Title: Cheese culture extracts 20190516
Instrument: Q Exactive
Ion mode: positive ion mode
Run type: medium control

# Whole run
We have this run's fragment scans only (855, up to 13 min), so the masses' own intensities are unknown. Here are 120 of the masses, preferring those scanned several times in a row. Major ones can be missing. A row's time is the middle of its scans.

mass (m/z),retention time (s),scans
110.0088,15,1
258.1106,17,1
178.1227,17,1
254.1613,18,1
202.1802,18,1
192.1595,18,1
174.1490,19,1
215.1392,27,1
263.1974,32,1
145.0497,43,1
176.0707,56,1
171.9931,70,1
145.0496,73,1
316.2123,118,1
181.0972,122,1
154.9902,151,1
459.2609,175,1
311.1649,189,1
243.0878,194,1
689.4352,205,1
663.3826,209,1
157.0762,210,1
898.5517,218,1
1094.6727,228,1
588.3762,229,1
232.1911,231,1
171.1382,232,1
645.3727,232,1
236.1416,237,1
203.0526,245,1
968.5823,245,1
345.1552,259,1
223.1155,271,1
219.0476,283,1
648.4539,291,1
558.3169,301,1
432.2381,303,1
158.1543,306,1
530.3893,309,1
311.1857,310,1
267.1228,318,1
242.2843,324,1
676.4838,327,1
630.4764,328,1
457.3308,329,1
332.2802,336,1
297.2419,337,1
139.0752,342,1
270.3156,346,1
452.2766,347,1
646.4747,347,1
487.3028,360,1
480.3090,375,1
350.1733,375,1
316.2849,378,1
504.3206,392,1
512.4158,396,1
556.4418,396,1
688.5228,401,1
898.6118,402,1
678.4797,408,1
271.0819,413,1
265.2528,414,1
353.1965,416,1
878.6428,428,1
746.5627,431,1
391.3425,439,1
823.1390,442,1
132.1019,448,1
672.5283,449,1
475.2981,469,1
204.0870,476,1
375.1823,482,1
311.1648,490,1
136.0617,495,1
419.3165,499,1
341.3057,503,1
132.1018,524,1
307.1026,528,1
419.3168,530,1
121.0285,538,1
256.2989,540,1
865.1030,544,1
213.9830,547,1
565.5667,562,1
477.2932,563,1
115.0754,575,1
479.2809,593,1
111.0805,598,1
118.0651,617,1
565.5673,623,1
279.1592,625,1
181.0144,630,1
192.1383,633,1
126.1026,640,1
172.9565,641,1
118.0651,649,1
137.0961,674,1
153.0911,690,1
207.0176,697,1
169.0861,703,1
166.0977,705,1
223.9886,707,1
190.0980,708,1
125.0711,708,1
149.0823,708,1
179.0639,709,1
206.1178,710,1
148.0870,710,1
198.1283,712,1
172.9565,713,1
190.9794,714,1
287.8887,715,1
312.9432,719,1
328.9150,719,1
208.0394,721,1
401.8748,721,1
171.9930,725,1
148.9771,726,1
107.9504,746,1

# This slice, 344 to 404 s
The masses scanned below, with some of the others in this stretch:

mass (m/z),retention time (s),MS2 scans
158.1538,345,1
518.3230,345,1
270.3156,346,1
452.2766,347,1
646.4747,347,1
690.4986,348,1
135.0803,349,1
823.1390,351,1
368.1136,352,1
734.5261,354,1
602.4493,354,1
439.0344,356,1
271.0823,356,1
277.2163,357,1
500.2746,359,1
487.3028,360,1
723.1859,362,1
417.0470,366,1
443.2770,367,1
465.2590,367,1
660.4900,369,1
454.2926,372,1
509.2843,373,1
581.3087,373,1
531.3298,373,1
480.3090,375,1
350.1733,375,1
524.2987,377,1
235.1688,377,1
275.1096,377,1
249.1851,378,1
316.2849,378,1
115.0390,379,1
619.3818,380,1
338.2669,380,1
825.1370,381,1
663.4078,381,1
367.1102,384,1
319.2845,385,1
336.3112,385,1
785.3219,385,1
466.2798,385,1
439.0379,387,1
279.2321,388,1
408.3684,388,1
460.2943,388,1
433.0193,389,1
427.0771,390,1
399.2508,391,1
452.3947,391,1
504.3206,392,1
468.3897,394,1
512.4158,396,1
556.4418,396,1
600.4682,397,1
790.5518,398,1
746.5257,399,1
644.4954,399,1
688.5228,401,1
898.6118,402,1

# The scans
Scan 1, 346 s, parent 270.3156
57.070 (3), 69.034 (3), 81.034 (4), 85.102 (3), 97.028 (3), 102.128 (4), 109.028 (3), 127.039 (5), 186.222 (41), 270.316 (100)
Ion formula C18H40N+; adduct and structure open. Likely class: Organonitrogen compounds.
Fragment ions:
  m/z 270.316 precursor
  m/z 186.222 C12H28N+
  m/z 102.128 C6H16N+
  m/z 85.102 C6H13+
  m/z 57.070 C4H9+

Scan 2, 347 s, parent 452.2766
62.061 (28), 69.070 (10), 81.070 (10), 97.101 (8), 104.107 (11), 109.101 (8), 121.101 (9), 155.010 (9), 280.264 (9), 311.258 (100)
Lipid: LPE 16:1 (C21H42NO7P, [M+H]+). The chain is known only by its carbons and double bonds.
Fragment ions:
  m/z 311.258 C19H35O3+
  m/z 280.264 C18H34NO+
  m/z 155.010 C3H8O5P+
  m/z 121.101 C9H13+
  m/z 109.101 C8H13+
  m/z 97.101 C7H13+
  m/z 81.070 C6H9+
  m/z 69.070 C5H9+
  m/z 62.061 C2H8NO+

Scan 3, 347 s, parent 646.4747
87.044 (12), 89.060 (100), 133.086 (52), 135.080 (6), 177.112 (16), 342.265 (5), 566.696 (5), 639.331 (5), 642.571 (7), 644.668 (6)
Tentatively CCCCCCCCCOCCOCCOCCOCCOCCOCCOCCOCCOCCOCCOCCO (C31H64O12, [M+NH4]+). Likely class: Organooxygen compounds.
Fragment ions:
  m/z 342.265 C19H36NO4+
  m/z 177.112 C8H17O4+
  m/z 135.080 C9H11O+
  m/z 133.086 C6H13O3+
  m/z 89.060 C4H9O2+
  m/z 87.044 C4H7O2+
Candidates for C31H64O12 [M+NH4]+, with the chance of each:
  CCCCCCCCCOCCOCCOCCOCCOCCOCCOCCOCCOCCOCCOCCO (0.66)
  something else (0.34)

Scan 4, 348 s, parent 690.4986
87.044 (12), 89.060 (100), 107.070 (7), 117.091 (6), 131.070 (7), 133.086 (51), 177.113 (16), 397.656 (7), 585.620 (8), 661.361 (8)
Likely formula C33H68O13 ([M+NH4]+, ion C33H72NO13+). Likely class: Organooxygen compounds.
Fragment ions:
  m/z 177.113 C8H17O4+
  m/z 133.086 C6H13O3+
  m/z 131.070 C6H11O3+
  m/z 117.091 C6H13O2+
  m/z 107.070 C4H11O3+
  m/z 89.060 C4H9O2+
  m/z 87.044 C4H7O2+
Candidates for C33H68O13 [M+NH4]+, with the chance of each:
  CCCCCCCCCOCCOCCOCCOCCOCCOCCOCCOCCOCCOCCOCCOCCO (0.53)
  something else (0.47)

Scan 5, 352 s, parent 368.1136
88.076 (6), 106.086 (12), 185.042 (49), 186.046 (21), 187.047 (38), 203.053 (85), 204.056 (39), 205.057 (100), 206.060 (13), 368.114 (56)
Fragments with one fitting formula: 106.086 C4H12NO2+, 88.076 C4H10NO+.

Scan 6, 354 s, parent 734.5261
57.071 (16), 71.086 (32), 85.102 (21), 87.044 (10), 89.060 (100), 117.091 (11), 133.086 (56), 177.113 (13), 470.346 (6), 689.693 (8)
Tentatively CCCCCCCCCOCCOCCOCCOCCOCCOCCOCCOCCOCCOCCOCCOCCOCCO or a related isomer (C35H72O14, [M+NH4]+). Likely class: Organooxygen compounds.
Fragment ions:
  m/z 177.113 C8H17O4+
  m/z 133.086 C6H13O3+
  m/z 117.091 C6H13O2+
  m/z 89.060 C4H9O2+
  m/z 87.044 C4H7O2+
  m/z 85.102 C6H13+
  m/z 71.086 C5H11+
  m/z 57.071 C4H9+
Candidates for C35H72O14 [M+NH4]+, with the chance of each:
  CCCCCCCCCOCCOCCOCCOCCOCCOCCOCCOCCOCCOCCOCCOCCOCCO (0.40)
  something else (0.60)

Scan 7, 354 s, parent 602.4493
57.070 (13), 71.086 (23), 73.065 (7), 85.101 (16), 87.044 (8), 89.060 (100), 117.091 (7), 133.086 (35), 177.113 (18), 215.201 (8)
Tentatively CCCCCCCCCOCCOCCOCCOCCOCCOCCOCCOCCOCCOCCO (C29H60O11, [M+NH4]+). Likely class: Organooxygen compounds.
Fragment ions:
  m/z 215.201 C13H27O2+
  m/z 177.113 C8H17O4+
  m/z 133.086 C6H13O3+
  m/z 117.091 C6H13O2+
  m/z 89.060 C4H9O2+
  m/z 87.044 C4H7O2+
  m/z 85.101 C6H13+
  m/z 73.065 C4H9O+
  m/z 71.086 C5H11+
  m/z 57.070 C4H9+
Candidates for C29H60O11 [M+NH4]+, with the chance of each:
  CCCCCCCCCOCCOCCOCCOCCOCCOCCOCCOCCOCCOCCO (0.60)
  something else (0.40)

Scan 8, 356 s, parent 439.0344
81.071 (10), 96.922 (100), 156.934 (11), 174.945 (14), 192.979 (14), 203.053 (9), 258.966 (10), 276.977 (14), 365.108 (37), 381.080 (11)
Reads as inorganic or metal-containing ion.

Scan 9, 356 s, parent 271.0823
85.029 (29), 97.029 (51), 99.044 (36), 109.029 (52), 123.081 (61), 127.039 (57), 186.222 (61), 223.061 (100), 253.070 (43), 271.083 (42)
Best ion formula, uncertain: C12H15O7+. Possibly formed in the source.
Fragment ions:
  m/z 271.083 precursor
  m/z 253.070 C12H13O6+
  m/z 223.061 C11H11O5+
  m/z 127.039 C6H7O3+
  m/z 123.081 C8H11O+
  m/z 109.029 C6H5O2+
  m/z 99.044 C5H7O2+
  m/z 97.029 C5H5O2+
  m/z 85.029 C4H5O2+

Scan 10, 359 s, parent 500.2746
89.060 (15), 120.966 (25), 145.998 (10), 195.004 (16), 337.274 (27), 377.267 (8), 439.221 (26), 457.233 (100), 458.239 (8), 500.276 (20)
A weak lead: LPE 18:2, C23H44NO7P, [M+Na]+.
Fragment ions:
  m/z 500.276 precursor
  m/z 457.233 C21H39NaO7P+
  m/z 439.221 C21H37NaO6P+
  m/z 377.267 C21H38NaO4+
  m/z 337.274 C21H37O3+
  m/z 195.004 C3H9NaO6P+
  m/z 145.998 C2H6NNaO3P+
  m/z 89.060 C4H9O2+

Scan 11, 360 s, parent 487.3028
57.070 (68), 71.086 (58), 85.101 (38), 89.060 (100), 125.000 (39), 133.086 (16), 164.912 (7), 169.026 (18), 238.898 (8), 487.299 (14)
Best ion formula, uncertain: C22H48O9P+. A better scan would help confirm this.
Fragment ions:
  m/z 487.299 precursor
  m/z 169.026 C4H10O5P+
  m/z 133.086 C6H13O3+
  m/z 125.000 C2H6O4P+
  m/z 89.060 C4H9O2+
  m/z 85.101 C6H13+
  m/z 71.086 C5H11+
  m/z 57.070 C4H9+

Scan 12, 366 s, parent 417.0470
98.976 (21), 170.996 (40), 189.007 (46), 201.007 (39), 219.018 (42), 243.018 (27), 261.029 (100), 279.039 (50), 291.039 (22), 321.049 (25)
Unknown.

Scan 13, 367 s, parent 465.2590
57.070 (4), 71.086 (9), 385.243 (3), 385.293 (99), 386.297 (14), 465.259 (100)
Tentatively CCCCCCCCCCCCOCCOCCOCCOCCOP(=O)(O)O or a related isomer (C20H43O8P, [M+Na]+).
Fragment ions:
  m/z 465.259 precursor
  m/z 385.293 C20H42NaO5+
  m/z 71.086 C5H11+
  m/z 57.070 C4H9+

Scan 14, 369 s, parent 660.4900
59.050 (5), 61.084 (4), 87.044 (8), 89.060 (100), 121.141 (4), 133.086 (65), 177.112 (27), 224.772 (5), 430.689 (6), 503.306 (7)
Likely formula C32H66O12 ([M+NH4]+, ion C32H70NO12+). Likely class: Organooxygen compounds.
Fragment ions:
  m/z 503.306 C22H47O12+
  m/z 177.112 C8H17O4+
  m/z 133.086 C6H13O3+
  m/z 89.060 C4H9O2+
  m/z 87.044 C4H7O2+
  m/z 59.050 C3H7O+
Candidates for C32H66O12 [M+NH4]+, with the chance of each:
  CCCCCCCCCCOCCOCCOCCOCCOCCOCCOCCOCCOCCOCCOCCO (0.47)
  something else (0.53)

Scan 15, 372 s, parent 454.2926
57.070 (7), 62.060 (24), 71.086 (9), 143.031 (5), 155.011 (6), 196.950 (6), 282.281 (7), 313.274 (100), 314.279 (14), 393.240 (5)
LPE 16:0, C21H44NO7P, [M+H]+; lysophosphatidylethanolamine by its class-specific fragments. The spectrum gives chain length, not branching or attachment site.
Fragment ions:
  m/z 393.240 C19H38O6P+
  m/z 313.274 C19H37O3+
  m/z 155.011 C3H8O5P+
  m/z 71.086 C5H11+
  m/z 62.060 C2H8NO+
  m/z 57.070 C4H9+

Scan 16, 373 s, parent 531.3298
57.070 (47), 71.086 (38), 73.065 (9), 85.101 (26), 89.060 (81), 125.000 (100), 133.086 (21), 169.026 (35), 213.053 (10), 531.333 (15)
Likely formula C24H51O10P ([M+H]+, ion C24H52O10P+). Likely class: Organic phosphoric acids and derivatives.
Fragment ions:
  m/z 531.333 precursor
  m/z 213.053 C6H14O6P+
  m/z 169.026 C4H10O5P+
  m/z 133.086 C6H13O3+
  m/z 125.000 C2H6O4P+
  m/z 89.060 C4H9O2+
  m/z 85.101 C6H13+
  m/z 73.065 C4H9O+
  m/z 71.086 C5H11+
  m/z 57.070 C4H9+
Candidates for C24H51O10P [M+H]+, with the chance of each:
  CCCCCCCCCCCCOCCOCCOCCOCCOCCOCCOP(=O)(O)O (in silico) (0.21)
  something else (0.79)

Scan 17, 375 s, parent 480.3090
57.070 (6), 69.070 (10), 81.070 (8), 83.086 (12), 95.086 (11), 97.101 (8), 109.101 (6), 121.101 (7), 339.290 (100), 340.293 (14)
Level 3: LPE 18:1 | C23H46NO7P | [M+H]+. Double-bond position and branching are not determined.
Fragment ions:
  m/z 339.290 C21H39O3+
  m/z 121.101 C9H13+
  m/z 109.101 C8H13+
  m/z 97.101 C7H13+
  m/z 95.086 C7H11+
  m/z 83.086 C6H11+
  m/z 81.070 C6H9+
  m/z 69.070 C5H9+
  m/z 57.070 C4H9+

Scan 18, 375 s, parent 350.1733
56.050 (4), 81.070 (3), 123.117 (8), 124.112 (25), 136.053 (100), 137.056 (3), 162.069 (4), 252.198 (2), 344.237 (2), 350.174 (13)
Candidate ion formulas, none certain: C15H29NO6P+ 0.09. Fragments with one fitting formula: 124.112 C8H14N+, 123.117 C9H15+.

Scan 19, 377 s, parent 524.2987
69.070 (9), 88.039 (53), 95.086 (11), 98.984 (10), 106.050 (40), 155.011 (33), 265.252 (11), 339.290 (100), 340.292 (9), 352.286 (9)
C24H46NO9P, [M+H]+: LPS 18:1 or an isomer (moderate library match). Belongs to lysophosphatidylserine.
Fragment ions:
  m/z 352.286 C21H38NO3+
  m/z 339.290 C21H39O3+
  m/z 265.252 C18H33O+
  m/z 155.011 C3H8O5P+
  m/z 106.050 C3H8NO3+
  m/z 98.984 H4O4P+
  m/z 88.039 C3H6NO2+

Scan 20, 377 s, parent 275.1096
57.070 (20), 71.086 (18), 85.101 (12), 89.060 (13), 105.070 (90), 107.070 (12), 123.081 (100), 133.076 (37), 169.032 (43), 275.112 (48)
Likely formula C16H18O2S ([M+H]+, ion C16H19O2S+). Likely class: Benzene and substituted derivatives.
Fragment ions:
  m/z 275.112 precursor
  m/z 169.032 C8H9O2S+
  m/z 123.081 C8H11O+
  m/z 105.070 C8H9+
  m/z 85.101 C6H13+
  m/z 71.086 C5H11+
  m/z 57.070 C4H9+
Candidates for C16H18O2S [M+H]+, with the chance of each:
  4-(3,4-dimethylphenyl)sulfonyl-1,2-dimethylbenzene, Cc1ccc(S(=O)(=O)c2ccc(C)c(C)c2)cc1C (0.23)
  1-(3,5-dimethylphenyl)sulfonyl-3,5-dimethylbenzene, Cc1cc(C)cc(S(=O)(=O)c2cc(C)cc(C)c2)c1 (0.08)
  something else (0.69)

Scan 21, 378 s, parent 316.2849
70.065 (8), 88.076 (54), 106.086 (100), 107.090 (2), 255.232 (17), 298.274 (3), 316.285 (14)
[M+H]+ of C18H37NO3; probably N,N-bis(2-hydroxyethyl)tetradecanamide, CCCCCCCCCCCCCC(=O)N(CCO)CCO or a near isomer. Likely class: Fatty Acyls.
Fragment ions:
  m/z 316.285 precursor
  m/z 255.232 C16H31O2+
  m/z 106.086 C4H12NO2+
  m/z 88.076 C4H10NO+
  m/z 70.065 C4H8N+

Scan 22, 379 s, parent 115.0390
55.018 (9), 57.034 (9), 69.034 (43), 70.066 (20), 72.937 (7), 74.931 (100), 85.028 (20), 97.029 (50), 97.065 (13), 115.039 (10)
Losses from the precursor: H2O to 97.029, CH2O to 85.028, CH2O2 to 69.034. Fragments with one fitting formula: 97.029 C5H5O2+, 85.028 C4H5O2+, 69.034 C4H5O+, 57.034 C3H5O+, 55.018 C3H3O+.

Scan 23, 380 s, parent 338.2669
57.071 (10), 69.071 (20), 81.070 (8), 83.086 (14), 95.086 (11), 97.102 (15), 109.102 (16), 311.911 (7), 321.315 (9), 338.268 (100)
Appears at about the same time as scan 21, and the two masses fit one molecule, C18H37NO3, as [M+H]+ there and [M+Na]+ here. Tentatively N,N-bis(2-hydroxyethyl)tetradecanamide, CCCCCCCCCCCCCC(=O)N(CCO)CCO or a related isomer (C18H37NO3, [M+Na]+). Likely class: Fatty Acyls. Another ion of the same compound would help confirm this.
Fragment ions:
  m/z 338.268 precursor
  m/z 109.102 C8H13+
  m/z 97.102 C7H13+
  m/z 95.086 C7H11+
  m/z 83.086 C6H11+
  m/z 81.070 C6H9+
  m/z 69.071 C5H9+
  m/z 57.071 C4H9+

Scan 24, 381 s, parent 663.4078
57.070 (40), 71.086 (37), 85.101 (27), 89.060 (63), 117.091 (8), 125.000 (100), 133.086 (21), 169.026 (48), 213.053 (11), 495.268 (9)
Tentatively CCCCCCCCCCCCOCCOCCOCCOCCOCCOCCOCCOCCOCCOP(=O)(O)O or a related isomer (C30H63O13P, [M+H]+). Likely class: Organic phosphoric acids and derivatives.
Fragment ions:
  m/z 213.053 C6H14O6P+
  m/z 169.026 C4H10O5P+
  m/z 133.086 C6H13O3+
  m/z 125.000 C2H6O4P+
  m/z 117.091 C6H13O2+
  m/z 89.060 C4H9O2+
  m/z 85.101 C6H13+
  m/z 71.086 C5H11+
  m/z 57.070 C4H9+

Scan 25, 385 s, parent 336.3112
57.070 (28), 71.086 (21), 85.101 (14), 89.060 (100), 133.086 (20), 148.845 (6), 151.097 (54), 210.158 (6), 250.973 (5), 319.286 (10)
Tentatively Triethylene Glycol Monododecyl Ether, CCCCCCCCCCCCOCCOCCOCCO or a related isomer (C18H38O4, [M+NH4]+). Likely class: Organooxygen compounds.
Fragment ions:
  m/z 319.286 C18H39O4+
  m/z 151.097 C6H15O4+
  m/z 85.101 C6H13+
  m/z 71.086 C5H11+
  m/z 57.070 C4H9+

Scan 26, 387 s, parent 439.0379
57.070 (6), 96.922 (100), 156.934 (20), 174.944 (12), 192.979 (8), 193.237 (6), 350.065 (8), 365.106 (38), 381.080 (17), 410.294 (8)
Reads as inorganic or metal-containing ion.

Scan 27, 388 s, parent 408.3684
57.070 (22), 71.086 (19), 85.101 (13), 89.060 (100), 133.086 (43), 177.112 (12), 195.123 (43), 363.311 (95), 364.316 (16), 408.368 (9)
Tentatively 2-[2-[2-(2-tetradecoxyethoxy)ethoxy]ethoxy]ethanol, CCCCCCCCCCCCCCOCCOCCOCCOCCO or a related isomer (C22H46O5, [M+NH4]+). Likely class: Organooxygen compounds.
Fragment ions:
  m/z 408.368 precursor
  m/z 363.311 C20H43O5+
  m/z 195.123 C8H19O5+
  m/z 85.101 C6H13+
  m/z 71.086 C5H11+
  m/z 57.070 C4H9+

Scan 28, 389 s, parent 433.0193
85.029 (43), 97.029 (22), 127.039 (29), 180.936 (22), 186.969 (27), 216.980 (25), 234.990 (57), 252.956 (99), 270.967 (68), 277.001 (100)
Losses from the precursor: C6H10O5 to 270.967, C6H12O6 to 252.956. Fragments with one fitting formula: 127.039 C6H7O3+, 97.029 C5H5O2+, 85.029 C4H5O2+.

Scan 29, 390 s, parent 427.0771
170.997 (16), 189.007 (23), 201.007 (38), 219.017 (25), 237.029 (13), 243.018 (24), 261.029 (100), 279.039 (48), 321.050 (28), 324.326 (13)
Candidate ion formulas, none certain: C12H19N4O11S+ 0.09.

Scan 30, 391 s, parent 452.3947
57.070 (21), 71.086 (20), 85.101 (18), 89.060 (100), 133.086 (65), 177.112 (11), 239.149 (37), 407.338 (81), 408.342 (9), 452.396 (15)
Tentatively CCCCCCCCCCCCCCOCCOCCOCCOCCOCCO or a related isomer (C24H50O6, [M+NH4]+). Likely class: Organooxygen compounds.
Fragment ions:
  m/z 452.396 precursor
  m/z 407.338 C22H47O6+
  m/z 239.149 C10H23O6+
  m/z 85.101 C6H13+
  m/z 71.086 C5H11+
  m/z 57.070 C4H9+

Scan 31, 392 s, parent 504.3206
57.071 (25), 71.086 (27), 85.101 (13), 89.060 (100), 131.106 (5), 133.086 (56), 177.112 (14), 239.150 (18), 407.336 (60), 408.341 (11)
[M+NH4]+ of C22H46O9S; probably C12-alkyl-5-ethoxy-sulfate, CCCCCCCCCCCCOCCOCCOCCOCCOCCOS(=O)(=O)O or a near isomer. Likely class: Organic sulfuric acids and derivatives.
Fragment ions:
  m/z 407.336 C22H47O6+
  m/z 239.150 C10H23O6+
  m/z 177.112 C8H17O4+
  m/z 133.086 C6H13O3+
  m/z 131.106 C7H15O2+
  m/z 89.060 C4H9O2+
  m/z 85.101 C6H13+
  m/z 71.086 C5H11+
  m/z 57.071 C4H9+

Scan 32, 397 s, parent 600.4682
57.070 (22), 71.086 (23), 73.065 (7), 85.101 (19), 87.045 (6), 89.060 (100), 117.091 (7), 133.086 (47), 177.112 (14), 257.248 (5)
Putatively Polidocanol (C30H62O10, [M+NH4]+): C(COCCOCCOCCOCCOCCOCCOCCOCCO)OCCCCCCCCCCCC Branching and double-bond position are not determined by this spectrum. (Organic oxygen compounds / Organooxygen compounds).
Fragment ions:
  m/z 257.248 C16H33O2+
  m/z 177.112 C8H17O4+
  m/z 133.086 C6H13O3+
  m/z 117.091 C6H13O2+
  m/z 89.060 C4H9O2+
  m/z 87.045 C4H7O2+
  m/z 85.101 C6H13+
  m/z 73.065 C4H9O+
  m/z 71.086 C5H11+
  m/z 57.070 C4H9+

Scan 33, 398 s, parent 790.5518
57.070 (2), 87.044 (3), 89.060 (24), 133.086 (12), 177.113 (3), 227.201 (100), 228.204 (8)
[M+NH4]+ of C38H76O15; probably CCCCCCCCCCCC(=O)OCCOCCOCCOCCOCCOCCOCCOCCOCCOCCOCCOCCOCCO or a near isomer. Likely class: Fatty Acyls.
Fragment ions:
  m/z 227.201 C14H27O2+
  m/z 133.086 C6H13O3+
  m/z 89.060 C4H9O2+

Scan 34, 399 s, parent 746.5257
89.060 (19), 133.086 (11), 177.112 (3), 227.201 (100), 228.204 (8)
[M+NH4]+ of C36H72O14; probably CCCCCCCCCCCC(=O)OCCOCCOCCOCCOCCOCCOCCOCCOCCOCCOCCOCCO or a near isomer. Likely class: Fatty Acyls.
Fragment ions:
  m/z 227.201 C14H27O2+
  m/z 133.086 C6H13O3+
  m/z 89.060 C4H9O2+

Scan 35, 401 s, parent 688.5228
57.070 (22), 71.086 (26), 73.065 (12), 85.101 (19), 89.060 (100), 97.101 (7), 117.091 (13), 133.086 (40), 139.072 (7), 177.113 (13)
Tentatively CCCCCCCCCCCCOCCOCCOCCOCCOCCOCCOCCOCCOCCOCCOCCO or a related isomer (C34H70O12, [M+NH4]+). Likely class: Organooxygen compounds.
Fragment ions:
  m/z 177.113 C8H17O4+
  m/z 133.086 C6H13O3+
  m/z 117.091 C6H13O2+
  m/z 97.101 C7H13+
  m/z 89.060 C4H9O2+
  m/z 85.101 C6H13+
  m/z 73.065 C4H9O+
  m/z 71.086 C5H11+
  m/z 57.070 C4H9+

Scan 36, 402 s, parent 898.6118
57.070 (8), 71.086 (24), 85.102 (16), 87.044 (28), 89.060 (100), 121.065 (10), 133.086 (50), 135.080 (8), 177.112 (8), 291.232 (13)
Likely formula C45H84O16 ([M+NH4]+, ion C45H88NO16+).
Fragment ions:
  m/z 291.232 C19H31O2+
  m/z 177.112 C8H17O4+
  m/z 135.080 C9H11O+
  m/z 133.086 C6H13O3+
  m/z 121.065 C8H9O+
  m/z 89.060 C4H9O2+
  m/z 87.044 C4H7O2+
  m/z 85.102 C6H13+
  m/z 71.086 C5H11+
  m/z 57.070 C4H9+
Candidates for C45H84O16 [M+NH4]+, with the chance of each:
  CCCCCCCCCc1ccc(OCCOCCOCCOCCOCCOCCOCCOCCOCCOCCOCCOCCOCCOCCOCCO)cc1 (0.44)
  CCCCCCC(C)(C)c1ccc(OCCOCCOCCOCCOCCOCCOCCOCCOCCOCCOCCOCCOCCOCCOCCO)cc1 (0.07)
  CCC(C)CCC(CC)c1ccc(OCCOCCOCCOCCOCCOCCOCCOCCOCCOCCOCCOCCOCCOCCOCCO)cc1 (0.05)
  CCCCCCCCCc1ccccc1OCCOCCOCCOCCOCCOCCOCCOCCOCCOCCOCCOCCOCCOCCOCCO (0.04)
  something else (0.40)

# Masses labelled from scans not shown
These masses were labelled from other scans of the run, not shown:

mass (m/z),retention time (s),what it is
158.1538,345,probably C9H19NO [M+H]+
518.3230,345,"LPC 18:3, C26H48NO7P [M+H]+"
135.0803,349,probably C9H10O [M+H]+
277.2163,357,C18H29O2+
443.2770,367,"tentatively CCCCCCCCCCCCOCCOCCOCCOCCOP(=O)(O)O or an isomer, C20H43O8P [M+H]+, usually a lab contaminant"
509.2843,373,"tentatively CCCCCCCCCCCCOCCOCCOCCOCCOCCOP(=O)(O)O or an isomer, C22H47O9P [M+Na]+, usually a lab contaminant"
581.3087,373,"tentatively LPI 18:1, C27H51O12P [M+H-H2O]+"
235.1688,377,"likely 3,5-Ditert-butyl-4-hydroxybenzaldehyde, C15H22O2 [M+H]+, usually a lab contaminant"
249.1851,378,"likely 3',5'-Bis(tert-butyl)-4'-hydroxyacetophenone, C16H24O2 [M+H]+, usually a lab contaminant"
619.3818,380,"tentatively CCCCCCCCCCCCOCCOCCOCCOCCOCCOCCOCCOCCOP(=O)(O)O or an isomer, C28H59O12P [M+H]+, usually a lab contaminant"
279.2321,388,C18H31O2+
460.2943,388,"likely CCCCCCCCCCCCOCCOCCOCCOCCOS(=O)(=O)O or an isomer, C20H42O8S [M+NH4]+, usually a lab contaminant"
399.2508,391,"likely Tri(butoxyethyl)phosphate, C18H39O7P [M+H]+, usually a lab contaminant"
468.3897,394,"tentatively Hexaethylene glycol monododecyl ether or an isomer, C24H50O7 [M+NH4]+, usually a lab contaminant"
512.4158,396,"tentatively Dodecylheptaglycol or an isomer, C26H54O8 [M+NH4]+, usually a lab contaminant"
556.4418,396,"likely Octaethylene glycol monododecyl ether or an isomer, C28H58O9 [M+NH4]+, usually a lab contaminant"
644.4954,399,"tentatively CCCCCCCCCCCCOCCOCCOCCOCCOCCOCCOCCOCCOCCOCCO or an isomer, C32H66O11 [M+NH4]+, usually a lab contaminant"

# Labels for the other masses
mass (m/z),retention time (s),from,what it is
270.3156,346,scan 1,C18H40N+
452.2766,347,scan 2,"LPE 16:1, C21H42NO7P [M+H]+"
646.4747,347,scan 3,"tentatively CCCCCCCCCOCCOCCOCCOCCOCCOCCOCCOCCOCCOCCOCCO, C31H64O12 [M+NH4]+, usually a lab contaminant"
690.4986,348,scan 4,probably C33H68O13 [M+NH4]+
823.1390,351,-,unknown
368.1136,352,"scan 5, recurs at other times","unknown (perhaps background, or a peak's tail)"
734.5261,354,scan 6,"tentatively CCCCCCCCCOCCOCCOCCOCCOCCOCCOCCOCCOCCOCCOCCOCCOCCO or an isomer, C35H72O14 [M+NH4]+, usually a lab contaminant"
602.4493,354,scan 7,"tentatively CCCCCCCCCOCCOCCOCCOCCOCCOCCOCCOCCOCCOCCO, C29H60O11 [M+NH4]+, usually a lab contaminant"
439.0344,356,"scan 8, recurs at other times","probably an inorganic or metal-containing ion (perhaps background, or a peak's tail)"
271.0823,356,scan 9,tentatively C12H15O7+
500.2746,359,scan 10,"tentatively LPE 18:2, C23H44NO7P [M+Na]+"
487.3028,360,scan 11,tentatively C22H48O9P+
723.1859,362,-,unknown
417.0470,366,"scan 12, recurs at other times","unknown (perhaps background, or a peak's tail)"
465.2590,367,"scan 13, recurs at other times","tentatively CCCCCCCCCCCCOCCOCCOCCOCCOP(=O)(O)O or an isomer, C20H43O8P [M+Na]+, usually a lab contaminant (perhaps background, or a peak's tail)"
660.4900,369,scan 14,probably C32H66O12 [M+NH4]+
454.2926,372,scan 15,"LPE 16:0, C21H44NO7P [M+H]+"
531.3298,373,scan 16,probably C24H51O10P [M+H]+
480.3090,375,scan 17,"LPE 18:1, C23H46NO7P [M+H]+"
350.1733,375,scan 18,unknown
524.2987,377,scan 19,"tentatively LPS 18:1 or an isomer, C24H46NO9P [M+H]+"
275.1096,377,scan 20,probably C16H18O2S [M+H]+
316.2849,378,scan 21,"likely N,N-bis(2-hydroxyethyl)tetradecanamide or an isomer, C18H37NO3 [M+H]+, usually a lab contaminant"
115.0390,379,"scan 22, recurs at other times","unknown (perhaps background, or a peak's tail)"
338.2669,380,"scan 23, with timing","probably [M+Na]+ of the molecule that gives 316.2849 (likely N,N-bis(2-hydroxyethyl)tetradecanamide or an isomer), usually a lab contaminant"
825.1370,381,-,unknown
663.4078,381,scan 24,"tentatively CCCCCCCCCCCCOCCOCCOCCOCCOCCOCCOCCOCCOCCOP(=O)(O)O or an isomer, C30H63O13P [M+H]+, usually a lab contaminant"
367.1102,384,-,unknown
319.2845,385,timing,"probably [M+H]+ of the molecule that gives 336.3112 (tentatively Triethylene Glycol Monododecyl Ether or an isomer), usually a lab contaminant"
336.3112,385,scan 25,"tentatively Triethylene Glycol Monododecyl Ether or an isomer, C18H38O4 [M+NH4]+, usually a lab contaminant"
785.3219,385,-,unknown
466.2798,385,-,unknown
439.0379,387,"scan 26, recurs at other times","probably an inorganic or metal-containing ion (perhaps background, or a peak's tail)"
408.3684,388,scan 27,"tentatively 2-[2-[2-(2-tetradecoxyethoxy)ethoxy]ethoxy]ethanol or an isomer, C22H46O5 [M+NH4]+, usually a lab contaminant"
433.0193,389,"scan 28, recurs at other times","unknown (perhaps background, or a peak's tail)"
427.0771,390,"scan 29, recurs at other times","unknown (perhaps background, or a peak's tail)"
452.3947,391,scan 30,"tentatively CCCCCCCCCCCCCCOCCOCCOCCOCCOCCO or an isomer, C24H50O6 [M+NH4]+, usually a lab contaminant"
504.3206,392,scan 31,"likely C12-alkyl-5-ethoxy-sulfate or an isomer, C22H46O9S [M+NH4]+, usually a lab contaminant"
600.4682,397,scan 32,"putatively Polidocanol or an isomer, C30H62O10 [M+NH4]+, usually a lab contaminant"
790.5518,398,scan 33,"likely CCCCCCCCCCCC(=O)OCCOCCOCCOCCOCCOCCOCCOCCOCCOCCOCCOCCOCCO or an isomer, C38H76O15 [M+NH4]+, usually a lab contaminant"
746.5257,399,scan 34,"likely CCCCCCCCCCCC(=O)OCCOCCOCCOCCOCCOCCOCCOCCOCCOCCOCCOCCO or an isomer, C36H72O14 [M+NH4]+, usually a lab contaminant"
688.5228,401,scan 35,"tentatively CCCCCCCCCCCCOCCOCCOCCOCCOCCOCCOCCOCCOCCOCCOCCO or an isomer, C34H70O12 [M+NH4]+, usually a lab contaminant"
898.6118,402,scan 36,probably C45H84O16 [M+NH4]+

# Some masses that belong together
- At 378 s, 2 masses probably come from one molecule, likely N,N-bis(2-hydroxyethyl)tetradecanamide or an isomer (C18H37NO3), usually a lab contaminant: 316.2849 [M+H]+ and 338.2669 [M+Na]+.
- At 385 s, 2 masses probably come from one molecule, tentatively Triethylene Glycol Monododecyl Ether or an isomer (C18H38O4), usually a lab contaminant: 336.3112 [M+NH4]+ and 319.2845 [M+H]+.